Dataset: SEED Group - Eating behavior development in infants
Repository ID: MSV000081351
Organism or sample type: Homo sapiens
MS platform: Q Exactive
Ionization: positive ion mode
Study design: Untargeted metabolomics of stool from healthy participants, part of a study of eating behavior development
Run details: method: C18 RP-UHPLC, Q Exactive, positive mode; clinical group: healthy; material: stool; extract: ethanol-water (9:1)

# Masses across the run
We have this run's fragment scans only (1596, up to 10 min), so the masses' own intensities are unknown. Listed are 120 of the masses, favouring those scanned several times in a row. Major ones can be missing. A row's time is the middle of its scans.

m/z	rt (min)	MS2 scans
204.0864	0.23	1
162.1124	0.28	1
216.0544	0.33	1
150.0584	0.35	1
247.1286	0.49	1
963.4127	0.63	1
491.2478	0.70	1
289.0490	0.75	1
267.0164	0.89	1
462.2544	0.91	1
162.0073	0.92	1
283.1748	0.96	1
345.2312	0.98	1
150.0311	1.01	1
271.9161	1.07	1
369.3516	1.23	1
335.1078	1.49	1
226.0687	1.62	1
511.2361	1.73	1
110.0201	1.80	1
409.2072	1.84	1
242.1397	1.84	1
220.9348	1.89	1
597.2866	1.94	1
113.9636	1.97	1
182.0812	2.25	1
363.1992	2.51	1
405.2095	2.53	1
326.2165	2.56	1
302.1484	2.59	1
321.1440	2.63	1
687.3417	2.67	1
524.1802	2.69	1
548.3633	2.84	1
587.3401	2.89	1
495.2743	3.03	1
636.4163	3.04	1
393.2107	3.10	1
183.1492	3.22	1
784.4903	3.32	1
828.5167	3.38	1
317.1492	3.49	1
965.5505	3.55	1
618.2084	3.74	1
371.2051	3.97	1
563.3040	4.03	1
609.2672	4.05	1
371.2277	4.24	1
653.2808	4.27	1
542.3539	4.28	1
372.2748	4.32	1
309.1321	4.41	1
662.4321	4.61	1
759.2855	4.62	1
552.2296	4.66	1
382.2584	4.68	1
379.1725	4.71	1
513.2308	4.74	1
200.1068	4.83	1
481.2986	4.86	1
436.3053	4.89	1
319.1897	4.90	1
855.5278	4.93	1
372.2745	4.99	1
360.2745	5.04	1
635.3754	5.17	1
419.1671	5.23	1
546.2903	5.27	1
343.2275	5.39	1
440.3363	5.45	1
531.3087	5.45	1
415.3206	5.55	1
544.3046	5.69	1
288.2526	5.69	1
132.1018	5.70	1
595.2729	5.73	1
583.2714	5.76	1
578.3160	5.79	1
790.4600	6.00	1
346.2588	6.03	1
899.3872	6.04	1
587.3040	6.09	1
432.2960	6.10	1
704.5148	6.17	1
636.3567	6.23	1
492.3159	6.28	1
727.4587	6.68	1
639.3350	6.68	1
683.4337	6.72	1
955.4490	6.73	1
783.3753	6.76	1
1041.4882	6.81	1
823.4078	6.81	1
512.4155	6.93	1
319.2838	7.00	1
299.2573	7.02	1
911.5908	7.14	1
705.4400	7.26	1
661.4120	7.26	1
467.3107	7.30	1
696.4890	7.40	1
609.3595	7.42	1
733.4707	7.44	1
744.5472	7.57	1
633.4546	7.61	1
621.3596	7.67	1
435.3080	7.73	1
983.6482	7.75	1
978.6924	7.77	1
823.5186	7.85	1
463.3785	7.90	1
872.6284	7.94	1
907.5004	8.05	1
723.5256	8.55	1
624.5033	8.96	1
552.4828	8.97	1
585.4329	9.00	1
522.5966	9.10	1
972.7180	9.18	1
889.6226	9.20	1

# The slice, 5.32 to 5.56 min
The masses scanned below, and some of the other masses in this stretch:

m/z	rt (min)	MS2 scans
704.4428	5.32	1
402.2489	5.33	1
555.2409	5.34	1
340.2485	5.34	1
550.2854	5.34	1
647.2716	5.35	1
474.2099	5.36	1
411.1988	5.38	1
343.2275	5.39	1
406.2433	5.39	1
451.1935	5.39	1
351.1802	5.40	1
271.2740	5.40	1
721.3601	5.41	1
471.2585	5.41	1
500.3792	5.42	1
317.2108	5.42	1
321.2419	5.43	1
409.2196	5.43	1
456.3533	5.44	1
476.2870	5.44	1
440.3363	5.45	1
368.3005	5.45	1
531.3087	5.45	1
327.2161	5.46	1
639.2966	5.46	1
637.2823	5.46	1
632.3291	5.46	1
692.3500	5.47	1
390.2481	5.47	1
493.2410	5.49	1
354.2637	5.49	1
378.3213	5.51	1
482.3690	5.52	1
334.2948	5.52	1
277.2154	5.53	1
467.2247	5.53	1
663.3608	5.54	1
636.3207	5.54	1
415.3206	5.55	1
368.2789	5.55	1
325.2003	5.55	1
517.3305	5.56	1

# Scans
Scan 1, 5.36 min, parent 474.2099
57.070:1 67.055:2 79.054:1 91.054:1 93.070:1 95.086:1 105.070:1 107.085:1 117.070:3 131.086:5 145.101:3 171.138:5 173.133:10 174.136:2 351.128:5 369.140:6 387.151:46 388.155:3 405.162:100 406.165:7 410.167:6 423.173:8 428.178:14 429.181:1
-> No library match. Formula: undetermined. Small ions: 173.133 C13H17+, 171.138 C10H19O2+.

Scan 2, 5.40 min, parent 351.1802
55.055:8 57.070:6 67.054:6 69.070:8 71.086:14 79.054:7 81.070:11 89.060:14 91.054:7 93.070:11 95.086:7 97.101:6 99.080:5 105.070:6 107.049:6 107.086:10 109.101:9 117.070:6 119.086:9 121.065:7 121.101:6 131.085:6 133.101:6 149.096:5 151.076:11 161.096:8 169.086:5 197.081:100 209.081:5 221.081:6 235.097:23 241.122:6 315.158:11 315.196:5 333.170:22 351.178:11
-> Ion formula C19H27O6+; adduct and structure open. Confidence 0.99.
Assigned peaks: 55.055 C4H7+; 57.070 C4H9+; 67.054 C5H7+; 69.070 C5H9+; 71.086 C5H11+; 79.054 C6H7+; 81.070 C6H9+; 89.060 C4H9O2+; 91.054 C7H7+; 93.070 C7H9+; 95.086 C7H11+; 97.101 C7H13+; 99.080 C6H11O+; 105.070 C8H9+; 107.049 C7H7O+; 107.086 C8H11+; 109.101 C8H13+; 117.070 C9H9+; 119.086 C9H11+; 121.065 C8H9O+; 121.101 C9H13+; 131.085 C10H11+; 149.096 C10H13O+; 151.076 C9H11O2+; 161.096 C11H13O+; 169.086 C9H13O3+; 197.081 C10H13O4+; 209.081 C11H13O4+; 221.081 C12H13O4+; 235.097 C13H15O4+; 241.122 C16H17O2+; 315.158 C19H23O4+ (2 H2O lost); 333.170 C19H25O5+ (H2O lost); 351.178 C19H27O6+ precursor

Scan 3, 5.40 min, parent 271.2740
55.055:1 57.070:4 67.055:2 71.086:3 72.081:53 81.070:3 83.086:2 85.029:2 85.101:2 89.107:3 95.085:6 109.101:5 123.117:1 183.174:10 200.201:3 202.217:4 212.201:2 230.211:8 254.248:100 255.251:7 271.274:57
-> Ion C16H35N2O+, likely [M+H]+ of C16H34N2O; structure open. Confidence 0.99. Class: Fatty Acyls.
Assigned peaks: 57.070 C4H9+; 72.081 C4H10N+; 95.085 C7H11+; 109.101 C8H13+; 183.174 C12H23O+ (C4H12N2 lost); 254.248 C16H32NO+ (NH3 lost); 271.274 C16H35N2O+ precursor

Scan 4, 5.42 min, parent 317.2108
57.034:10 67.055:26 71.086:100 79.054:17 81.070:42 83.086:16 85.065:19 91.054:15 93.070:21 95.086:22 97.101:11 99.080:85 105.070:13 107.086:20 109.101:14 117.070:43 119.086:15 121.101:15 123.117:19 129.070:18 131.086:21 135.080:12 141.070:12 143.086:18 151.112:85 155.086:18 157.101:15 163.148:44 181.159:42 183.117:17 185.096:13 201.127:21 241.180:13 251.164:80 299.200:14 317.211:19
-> Ion formula C20H29O3+; adduct and structure open. Confidence 0.99.
Assigned peaks: 57.034 C3H5O+; 67.055 C5H7+; 71.086 C5H11+; 79.054 C6H7+; 81.070 C6H9+; 83.086 C6H11+; 85.065 C5H9O+; 91.054 C7H7+; 93.070 C7H9+; 95.086 C7H11+; 97.101 C7H13+; 99.080 C6H11O+; 105.070 C8H9+; 107.086 C8H11+; 109.101 C8H13+; 117.070 C9H9+; 119.086 C9H11+; 121.101 C9H13+; 123.117 C9H15+; 129.070 C10H9+; 131.086 C10H11+; 135.080 C9H11O+; 141.070 C11H9+; 143.086 C11H11+; 151.112 C10H15O+; 155.086 C12H11+; 157.101 C12H13+; 163.148 C12H19+; 181.159 C12H21O+; 183.117 C14H15+; 185.096 C13H13O+; 201.127 C14H17O+; 241.180 C14H25O3+ (C6H4 lost); 251.164 C15H23O3+ (C5H6 lost); 299.200 C20H27O2+ (H2O lost); 317.211 C20H29O3+ precursor

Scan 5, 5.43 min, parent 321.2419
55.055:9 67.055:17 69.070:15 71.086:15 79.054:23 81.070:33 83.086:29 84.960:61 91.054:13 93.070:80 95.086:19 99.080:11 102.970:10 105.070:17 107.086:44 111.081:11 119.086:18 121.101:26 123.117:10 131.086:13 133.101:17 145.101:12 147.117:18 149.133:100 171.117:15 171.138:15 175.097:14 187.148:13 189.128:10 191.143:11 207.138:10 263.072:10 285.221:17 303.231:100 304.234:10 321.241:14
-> Ion formula C20H33O3+; adduct and structure open. Confidence 1.00.
Assigned peaks: 55.055 C4H7+; 67.055 C5H7+; 69.070 C5H9+; 71.086 C5H11+; 79.054 C6H7+; 81.070 C6H9+; 83.086 C6H11+; 91.054 C7H7+; 93.070 C7H9+; 95.086 C7H11+; 99.080 C6H11O+; 105.070 C8H9+; 107.086 C8H11+; 111.081 C7H11O+; 119.086 C9H11+; 121.101 C9H13+; 123.117 C9H15+; 131.086 C10H11+; 145.101 C11H13+; 147.117 C11H15+; 149.133 C11H17+; 171.117 C13H15+; 171.138 C10H19O2+; 187.148 C14H19+; 189.128 C13H17O+; 191.143 C13H19O+; 207.138 C13H19O2+; 285.221 C20H29O+ (2 H2O lost); 303.231 C20H31O2+ (H2O lost); 321.241 C20H33O3+ precursor

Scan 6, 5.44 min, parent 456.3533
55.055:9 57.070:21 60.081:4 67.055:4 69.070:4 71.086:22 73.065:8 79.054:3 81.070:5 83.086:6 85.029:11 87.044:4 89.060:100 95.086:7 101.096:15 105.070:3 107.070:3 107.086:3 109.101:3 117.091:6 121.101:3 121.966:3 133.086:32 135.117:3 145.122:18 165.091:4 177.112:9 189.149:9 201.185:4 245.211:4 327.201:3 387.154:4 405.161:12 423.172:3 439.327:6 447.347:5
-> Ion C22H50NO8+, likely [M+NH4]+ of C22H46O8; structure open. Confidence 0.95.
Ranked candidates for C22H46O8 [M+NH4]+: 0.37 CCCCCCCCOCCOCCOCCOCCOCCOCCOCCO; 0.06 CCCCC(CC)COCCOCCOCCOCCOCCOCCOCCO; 0.57 other
Assigned peaks: 55.055 C4H7+; 57.070 C4H9+; 69.070 C5H9+; 71.086 C5H11+; 73.065 C4H9O+; 81.070 C6H9+; 83.086 C6H11+; 85.029 C4H5O2+; 89.060 C4H9O2+; 95.086 C7H11+; 101.096 C6H13O+; 117.091 C6H13O2+; 145.122 C8H17O2+; 177.112 C8H17O4+; 189.149 C10H21O3+; 201.185 C12H25O2+; 439.327 C22H47O8+ (NH3 lost)

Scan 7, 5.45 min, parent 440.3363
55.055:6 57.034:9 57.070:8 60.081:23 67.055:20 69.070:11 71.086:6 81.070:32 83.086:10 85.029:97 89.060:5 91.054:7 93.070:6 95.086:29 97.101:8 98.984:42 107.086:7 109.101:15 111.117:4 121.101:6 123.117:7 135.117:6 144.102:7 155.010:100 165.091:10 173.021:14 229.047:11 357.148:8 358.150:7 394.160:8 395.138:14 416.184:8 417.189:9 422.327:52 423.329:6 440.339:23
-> acylcarnitine; CAR 18:2;O; C25H45NO5; [M+H]+.
Assigned peaks: 55.055 C4H7+; 57.034 C3H5O+; 57.070 C4H9+; 60.081 C3H10N+; 67.055 C5H7+; 69.070 C5H9+; 71.086 C5H11+; 81.070 C6H9+; 83.086 C6H11+; 85.029 C4H5O2+; 91.054 C7H7+; 93.070 C7H9+; 95.086 C7H11+; 97.101 C7H13+; 107.086 C8H11+; 109.101 C8H13+; 111.117 C8H15+; 121.101 C9H13+; 123.117 C9H15+; 135.117 C10H15+; 144.102 C7H14NO2+; 165.091 C10H13O2+; 422.327 C25H44NO4+ (H2O lost); 440.339 C25H46NO5+ precursor

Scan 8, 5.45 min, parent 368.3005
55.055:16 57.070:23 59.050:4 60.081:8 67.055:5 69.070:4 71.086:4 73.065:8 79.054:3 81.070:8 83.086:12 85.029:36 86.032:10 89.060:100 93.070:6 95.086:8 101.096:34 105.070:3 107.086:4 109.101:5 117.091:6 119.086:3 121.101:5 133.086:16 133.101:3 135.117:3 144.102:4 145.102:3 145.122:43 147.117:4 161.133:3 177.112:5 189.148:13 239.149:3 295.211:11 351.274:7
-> Tentatively CCCCOCCOCCOCCOCCOCCOCCCC (C18H38O6, [M+NH4]+). Confidence 0.65. Class: Organooxygen compounds.
Ranked candidates for C18H38O6 [M+NH4]+: 0.65 CCCCOCCOCCOCCOCCOCCOCCCC; 0.35 other
Assigned peaks: 55.055 C4H7+; 57.070 C4H9+; 67.055 C5H7+; 71.086 C5H11+; 73.065 C4H9O+; 81.070 C6H9+; 83.086 C6H11+; 85.029 C4H5O2+; 89.060 C4H9O2+; 93.070 C7H9+; 95.086 C7H11+; 101.096 C6H13O+; 109.101 C8H13+; 117.091 C6H13O2+; 121.101 C9H13+; 145.122 C8H17O2+; 177.112 C8H17O4+; 189.148 C10H21O3+; 295.211 C14H31O6+ (C4H11N lost); 351.274 C18H39O6+ (NH3 lost)

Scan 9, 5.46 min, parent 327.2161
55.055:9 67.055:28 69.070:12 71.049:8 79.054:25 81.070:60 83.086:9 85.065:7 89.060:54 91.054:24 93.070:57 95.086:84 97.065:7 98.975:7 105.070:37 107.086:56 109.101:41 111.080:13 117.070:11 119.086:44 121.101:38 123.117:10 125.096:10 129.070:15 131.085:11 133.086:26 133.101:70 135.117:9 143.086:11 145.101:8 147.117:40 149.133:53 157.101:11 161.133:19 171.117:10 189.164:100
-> Ion C18H31O5+, likely [M+H]+ of C18H30O5; structure open. Confidence 0.95.
Assigned peaks: 55.055 C4H7+; 67.055 C5H7+; 69.070 C5H9+; 71.049 C4H7O+; 79.054 C6H7+; 81.070 C6H9+; 83.086 C6H11+; 85.065 C5H9O+; 91.054 C7H7+; 93.070 C7H9+; 95.086 C7H11+; 97.065 C6H9O+; 105.070 C8H9+; 107.086 C8H11+; 109.101 C8H13+; 111.080 C7H11O+; 117.070 C9H9+; 119.086 C9H11+; 121.101 C9H13+; 123.117 C9H15+; 125.096 C8H13O+; 129.070 C10H9+; 131.085 C10H11+; 135.117 C10H15+; 143.086 C11H11+; 145.101 C11H13+; 147.117 C11H15+; 149.133 C11H17+; 157.101 C12H13+; 161.133 C12H17+; 171.117 C13H15+; 189.164 C14H21+

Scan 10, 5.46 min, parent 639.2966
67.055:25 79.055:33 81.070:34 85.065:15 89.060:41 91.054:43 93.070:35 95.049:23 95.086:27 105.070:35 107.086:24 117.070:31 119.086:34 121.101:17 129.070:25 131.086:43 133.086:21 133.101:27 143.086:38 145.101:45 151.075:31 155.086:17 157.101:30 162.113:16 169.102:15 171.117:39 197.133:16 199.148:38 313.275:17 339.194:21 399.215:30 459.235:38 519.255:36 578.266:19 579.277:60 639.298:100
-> Ion C30H48NaO13+, likely [M+Na]+ of C30H48O13; structure open. Another ion of the same compound would help confirm this. Confidence 0.74.
Assigned peaks: 67.055 C5H7+; 79.055 C6H7+; 81.070 C6H9+; 85.065 C5H9O+; 89.060 C4H9O2+; 91.054 C7H7+; 93.070 C7H9+; 95.049 C6H7O+; 95.086 C7H11+; 105.070 C8H9+; 107.086 C8H11+; 117.070 C9H9+; 119.086 C9H11+; 121.101 C9H13+; 129.070 C10H9+; 131.086 C10H11+; 143.086 C11H11+; 145.101 C11H13+; 151.075 C9H11O2+; 155.086 C12H11+; 157.101 C12H13+; 169.102 C13H13+; 171.117 C13H15+; 197.133 C15H17+; 199.148 C15H19+; 313.275 C19H37O3+; 399.215 C22H32NaO5+; 459.235 C24H36NaO7+; 519.255 C26H40NaO9+; 579.277 C28H44NaO11+ (C2H4O2 lost); 639.298 C30H48NaO13+ precursor

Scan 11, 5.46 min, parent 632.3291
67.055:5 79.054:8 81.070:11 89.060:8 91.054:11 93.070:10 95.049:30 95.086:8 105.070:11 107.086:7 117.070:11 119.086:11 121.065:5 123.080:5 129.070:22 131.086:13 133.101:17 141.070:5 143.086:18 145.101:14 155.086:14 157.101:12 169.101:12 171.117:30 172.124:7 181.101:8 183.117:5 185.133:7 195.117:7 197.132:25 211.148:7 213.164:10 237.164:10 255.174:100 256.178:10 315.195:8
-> Ion C30H50NO13+, likely [M+NH4]+ of C30H46O13; structure open. Confidence 0.96.
Assigned peaks: 67.055 C5H7+; 79.054 C6H7+; 81.070 C6H9+; 89.060 C4H9O2+; 91.054 C7H7+; 93.070 C7H9+; 95.049 C6H7O+; 95.086 C7H11+; 105.070 C8H9+; 107.086 C8H11+; 117.070 C9H9+; 119.086 C9H11+; 121.065 C8H9O+; 123.080 C8H11O+; 129.070 C10H9+; 131.086 C10H11+; 141.070 C11H9+; 143.086 C11H11+; 145.101 C11H13+; 155.086 C12H11+; 157.101 C12H13+; 169.101 C13H13+; 171.117 C13H15+; 181.101 C14H13+; 183.117 C14H15+; 185.133 C14H17+; 195.117 C15H15+; 197.132 C15H17+; 211.148 C16H19+; 213.164 C16H21+; 237.164 C18H21+; 255.174 C18H23O+; 315.195 C20H27O3+

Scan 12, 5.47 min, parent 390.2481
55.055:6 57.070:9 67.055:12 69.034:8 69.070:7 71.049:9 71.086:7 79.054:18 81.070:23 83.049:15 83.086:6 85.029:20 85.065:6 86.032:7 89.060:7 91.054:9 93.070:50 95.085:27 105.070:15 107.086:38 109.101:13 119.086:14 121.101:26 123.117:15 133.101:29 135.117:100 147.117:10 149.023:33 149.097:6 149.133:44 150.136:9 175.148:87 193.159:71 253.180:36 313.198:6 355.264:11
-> Ion C19H36NO7+, likely [M+NH4]+ of C19H32O7; structure open. Confidence 0.99.
Assigned peaks: 55.055 C4H7+; 57.070 C4H9+; 67.055 C5H7+; 69.034 C4H5O+; 69.070 C5H9+; 71.049 C4H7O+; 71.086 C5H11+; 79.054 C6H7+; 81.070 C6H9+; 83.049 C5H7O+; 83.086 C6H11+; 85.029 C4H5O2+; 85.065 C5H9O+; 89.060 C4H9O2+; 91.054 C7H7+; 93.070 C7H9+; 95.085 C7H11+; 105.070 C8H9+; 107.086 C8H11+; 109.101 C8H13+; 119.086 C9H11+; 121.101 C9H13+; 123.117 C9H15+; 135.117 C10H15+; 147.117 C11H15+; 149.023 C8H5O3+; 149.097 C10H13O+; 149.133 C11H17+; 175.148 C13H19+; 193.159 C13H21O+; 253.180 C15H25O3+

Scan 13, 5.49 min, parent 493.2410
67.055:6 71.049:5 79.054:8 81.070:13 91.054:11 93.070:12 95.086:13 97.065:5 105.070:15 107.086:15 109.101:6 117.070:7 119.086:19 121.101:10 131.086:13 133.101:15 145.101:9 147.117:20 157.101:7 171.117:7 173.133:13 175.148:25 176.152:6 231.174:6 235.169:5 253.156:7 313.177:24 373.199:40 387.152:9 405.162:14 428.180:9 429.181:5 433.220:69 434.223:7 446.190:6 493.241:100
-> Ion C24H38NaO9+, likely [M+Na]+ of C24H38O9; structure open. Confidence 0.91.
Assigned peaks: 67.055 C5H7+; 71.049 C4H7O+; 79.054 C6H7+; 81.070 C6H9+; 91.054 C7H7+; 93.070 C7H9+; 95.086 C7H11+; 97.065 C6H9O+; 105.070 C8H9+; 107.086 C8H11+; 109.101 C8H13+; 117.070 C9H9+; 119.086 C9H11+; 121.101 C9H13+; 131.086 C10H11+; 145.101 C11H13+; 147.117 C11H15+; 157.101 C12H13+; 171.117 C13H15+; 173.133 C13H17+; 175.148 C13H19+; 231.174 C16H23O+; 235.169 C15H23O2+; 253.156 C16H22NaO+; 313.177 C18H26NaO3+; 373.199 C20H30NaO5+; 433.220 C22H34NaO7+ (C2H4O2 lost); 493.241 C24H38NaO9+ precursor

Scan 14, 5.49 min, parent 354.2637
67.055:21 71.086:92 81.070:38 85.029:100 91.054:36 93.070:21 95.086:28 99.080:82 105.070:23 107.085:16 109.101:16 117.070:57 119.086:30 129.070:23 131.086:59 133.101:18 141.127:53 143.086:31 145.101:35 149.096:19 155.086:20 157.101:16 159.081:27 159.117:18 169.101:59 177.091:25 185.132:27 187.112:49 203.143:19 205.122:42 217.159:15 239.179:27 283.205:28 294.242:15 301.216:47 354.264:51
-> Ion C20H36NO4+, likely [M+NH4]+ of C20H32O4; structure open. Confidence 0.89.
Assigned peaks: 67.055 C5H7+; 71.086 C5H11+; 81.070 C6H9+; 85.029 C4H5O2+; 91.054 C7H7+; 93.070 C7H9+; 95.086 C7H11+; 99.080 C6H11O+; 105.070 C8H9+; 107.085 C8H11+; 109.101 C8H13+; 117.070 C9H9+; 119.086 C9H11+; 129.070 C10H9+; 131.086 C10H11+; 141.127 C9H17O+; 143.086 C11H11+; 145.101 C11H13+; 149.096 C10H13O+; 155.086 C12H11+; 157.101 C12H13+; 159.081 C11H11O+; 159.117 C12H15+; 169.101 C13H13+; 177.091 C11H13O2+; 185.132 C14H17+; 187.112 C13H15O+; 239.179 C18H23+; 283.205 C20H27O+; 294.242 C18H32NO2+ (C2H4O2 lost); 301.216 C20H29O2+ (2 H2O + NH3 lost); 354.264 C20H36NO4+ precursor

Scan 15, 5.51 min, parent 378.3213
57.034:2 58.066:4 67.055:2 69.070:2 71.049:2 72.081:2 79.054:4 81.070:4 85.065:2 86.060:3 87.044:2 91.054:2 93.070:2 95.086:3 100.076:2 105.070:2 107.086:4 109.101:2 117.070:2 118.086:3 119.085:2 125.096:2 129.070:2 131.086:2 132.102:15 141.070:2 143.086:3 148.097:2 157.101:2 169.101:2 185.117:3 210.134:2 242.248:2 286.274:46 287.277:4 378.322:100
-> Ion formula C20H44NO5+; adduct and structure open. Confidence 0.97.
Assigned peaks: 57.034 C3H5O+; 58.066 C3H8N+; 67.055 C5H7+; 71.049 C4H7O+; 72.081 C4H10N+; 79.054 C6H7+; 81.070 C6H9+; 85.065 C5H9O+; 86.060 C4H8NO+; 93.070 C7H9+; 95.086 C7H11+; 100.076 C5H10NO+; 105.070 C8H9+; 107.086 C8H11+; 109.101 C8H13+; 117.070 C9H9+; 118.086 C5H12NO2+; 125.096 C8H13O+; 129.070 C10H9+; 131.086 C10H11+; 132.102 C6H14NO2+; 143.086 C11H11+; 148.097 C6H14NO3+; 185.117 C10H17O3+; 210.134 C8H20NO5+; 286.274 C17H36NO2+ (C3H8O3 lost); 378.322 C20H44NO5+ precursor

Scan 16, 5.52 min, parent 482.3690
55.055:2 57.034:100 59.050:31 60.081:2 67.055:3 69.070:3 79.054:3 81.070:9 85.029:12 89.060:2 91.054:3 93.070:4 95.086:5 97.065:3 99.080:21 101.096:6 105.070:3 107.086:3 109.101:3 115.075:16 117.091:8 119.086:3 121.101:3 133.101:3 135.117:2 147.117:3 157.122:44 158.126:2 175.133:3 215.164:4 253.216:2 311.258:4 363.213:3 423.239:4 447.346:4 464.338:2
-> Ion C24H52NO8+, likely [M+NH4]+ of C24H48O8; structure open. Confidence 0.87.
Ranked candidates for C24H48O8 [M+NH4]+: 0.10 C=CCOCC(C)OCC(C)OCC(C)OCC(C)OCC(C)OCC(C)OCC(C)O (in silico); 0.08 1,5,9,13,17,21,25,29-octaoxacyclodotriacontane, C1COCCCOCCCOCCCOCCCOCCCOCCCOCCCOC1; 0.82 other
Assigned peaks: 57.034 C3H5O+; 59.050 C3H7O+; 81.070 C6H9+; 85.029 C4H5O2+; 95.086 C7H11+; 99.080 C6H11O+; 101.096 C6H13O+; 115.075 C6H11O2+; 117.091 C6H13O2+; 157.122 C9H17O2+

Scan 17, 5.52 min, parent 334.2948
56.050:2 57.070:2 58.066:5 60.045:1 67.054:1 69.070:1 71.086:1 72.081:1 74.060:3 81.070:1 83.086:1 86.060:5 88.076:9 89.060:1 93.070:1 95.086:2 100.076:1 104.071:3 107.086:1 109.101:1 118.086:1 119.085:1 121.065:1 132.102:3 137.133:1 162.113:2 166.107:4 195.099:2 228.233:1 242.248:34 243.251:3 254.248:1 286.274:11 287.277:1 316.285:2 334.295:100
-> Ion formula C18H40NO4+; adduct and structure open. Confidence 0.99. Class: Organonitrogen compounds.
Assigned peaks: 56.050 C3H6N+; 57.070 C4H9+; 58.066 C3H8N+; 71.086 C5H11+; 74.060 C3H8NO+; 81.070 C6H9+; 86.060 C4H8NO+; 88.076 C4H10NO+; 95.086 C7H11+; 104.071 C4H10NO2+; 132.102 C6H14NO2+; 162.113 C7H16NO3+; 166.107 C6H16NO4+; 242.248 C15H32NO+ (C3H8O3 lost); 286.274 C17H36NO2+ (CH4O2 lost); 316.285 C18H38NO3+ (H2O lost); 334.295 C18H40NO4+ precursor

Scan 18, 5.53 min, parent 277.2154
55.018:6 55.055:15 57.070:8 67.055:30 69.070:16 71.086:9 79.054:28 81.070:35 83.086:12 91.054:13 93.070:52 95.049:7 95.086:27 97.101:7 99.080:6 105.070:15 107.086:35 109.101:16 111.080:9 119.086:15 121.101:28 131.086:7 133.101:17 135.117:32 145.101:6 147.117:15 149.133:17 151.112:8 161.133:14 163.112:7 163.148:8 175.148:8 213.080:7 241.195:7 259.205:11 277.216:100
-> Ion formula C18H29O2+; adduct and structure open. Confidence 1.00.
Assigned peaks: 55.018 C3H3O+; 55.055 C4H7+; 57.070 C4H9+; 67.055 C5H7+; 69.070 C5H9+; 71.086 C5H11+; 79.054 C6H7+; 81.070 C6H9+; 83.086 C6H11+; 91.054 C7H7+; 93.070 C7H9+; 95.049 C6H7O+; 95.086 C7H11+; 97.101 C7H13+; 99.080 C6H11O+; 105.070 C8H9+; 107.086 C8H11+; 109.101 C8H13+; 111.080 C7H11O+; 119.086 C9H11+; 121.101 C9H13+; 131.086 C10H11+; 135.117 C10H15+; 145.101 C11H13+; 147.117 C11H15+; 149.133 C11H17+; 151.112 C10H15O+; 161.133 C12H17+; 163.112 C11H15O+; 163.148 C12H19+; 175.148 C13H19+; 241.195 C18H25+ (2 H2O lost); 259.205 C18H27O+ (H2O lost); 277.216 C18H29O2+ precursor

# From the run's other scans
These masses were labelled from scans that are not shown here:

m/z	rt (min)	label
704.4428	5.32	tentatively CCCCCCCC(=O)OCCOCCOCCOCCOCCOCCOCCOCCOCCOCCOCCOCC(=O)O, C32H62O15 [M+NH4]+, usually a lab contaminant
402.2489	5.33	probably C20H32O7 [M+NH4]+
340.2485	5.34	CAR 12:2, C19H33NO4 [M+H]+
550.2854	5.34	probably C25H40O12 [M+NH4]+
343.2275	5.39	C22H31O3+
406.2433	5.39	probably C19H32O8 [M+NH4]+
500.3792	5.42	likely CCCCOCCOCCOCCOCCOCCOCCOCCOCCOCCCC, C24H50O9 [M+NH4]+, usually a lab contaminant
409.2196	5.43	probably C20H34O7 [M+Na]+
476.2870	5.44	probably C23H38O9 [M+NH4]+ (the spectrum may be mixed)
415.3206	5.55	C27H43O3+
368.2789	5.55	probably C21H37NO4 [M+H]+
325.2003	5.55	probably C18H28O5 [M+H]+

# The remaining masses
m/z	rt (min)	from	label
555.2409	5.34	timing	probably [M+Na]+ of the molecule that gives 550.2854 (C25H40O12)
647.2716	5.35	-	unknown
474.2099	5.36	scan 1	unknown
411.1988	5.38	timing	probably [M+Na]+ of the molecule that gives 406.2433 (C19H32O8)
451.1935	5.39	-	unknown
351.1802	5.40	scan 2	C19H27O6+
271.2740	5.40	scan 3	probably C16H34N2O [M+H]+
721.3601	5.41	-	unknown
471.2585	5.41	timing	probably [M+H]+ of the molecule that gives 493.2410 (C24H38O9)
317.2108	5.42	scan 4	C20H29O3+
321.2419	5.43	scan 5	C20H33O3+
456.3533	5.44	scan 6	probably C22H46O8 [M+NH4]+
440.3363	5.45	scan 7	CAR 18:2;O, C25H45NO5 [M+H]+
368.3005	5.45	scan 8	tentatively CCCCOCCOCCOCCOCCOCCOCCCC, C18H38O6 [M+NH4]+, usually a lab contaminant
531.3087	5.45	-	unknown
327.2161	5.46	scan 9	probably C18H30O5 [M+H]+
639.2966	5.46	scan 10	probably C30H48O13 [M+Na]+
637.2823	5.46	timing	probably [M+Na]+ of the molecule that gives 632.3291 (C30H46O13)
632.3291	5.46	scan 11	probably C30H46O13 [M+NH4]+
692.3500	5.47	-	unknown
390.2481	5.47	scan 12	probably C19H32O7 [M+NH4]+
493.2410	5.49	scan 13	probably C24H38O9 [M+Na]+
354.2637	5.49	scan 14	probably C20H32O4 [M+NH4]+
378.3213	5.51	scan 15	C20H44NO5+
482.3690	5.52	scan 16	probably C24H48O8 [M+NH4]+
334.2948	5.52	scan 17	C18H40NO4+
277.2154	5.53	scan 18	C18H29O2+
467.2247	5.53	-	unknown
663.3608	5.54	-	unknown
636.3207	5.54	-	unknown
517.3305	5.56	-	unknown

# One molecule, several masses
- At 5.34 min, 2 masses probably come from one molecule, C25H40O12: 550.2854 [M+NH4]+ and 555.2409 [M+Na]+.
- At 5.39 min, 2 masses probably come from one molecule, C19H32O8: 406.2433 [M+NH4]+ and 411.1988 [M+Na]+.
- At 5.46 min, 2 masses probably come from one molecule, C30H46O13: 632.3291 [M+NH4]+ and 637.2823 [M+Na]+.
- At 5.49 min, 2 masses probably come from one molecule, C24H38O9: 493.2410 [M+Na]+ and 471.2585 [M+H]+.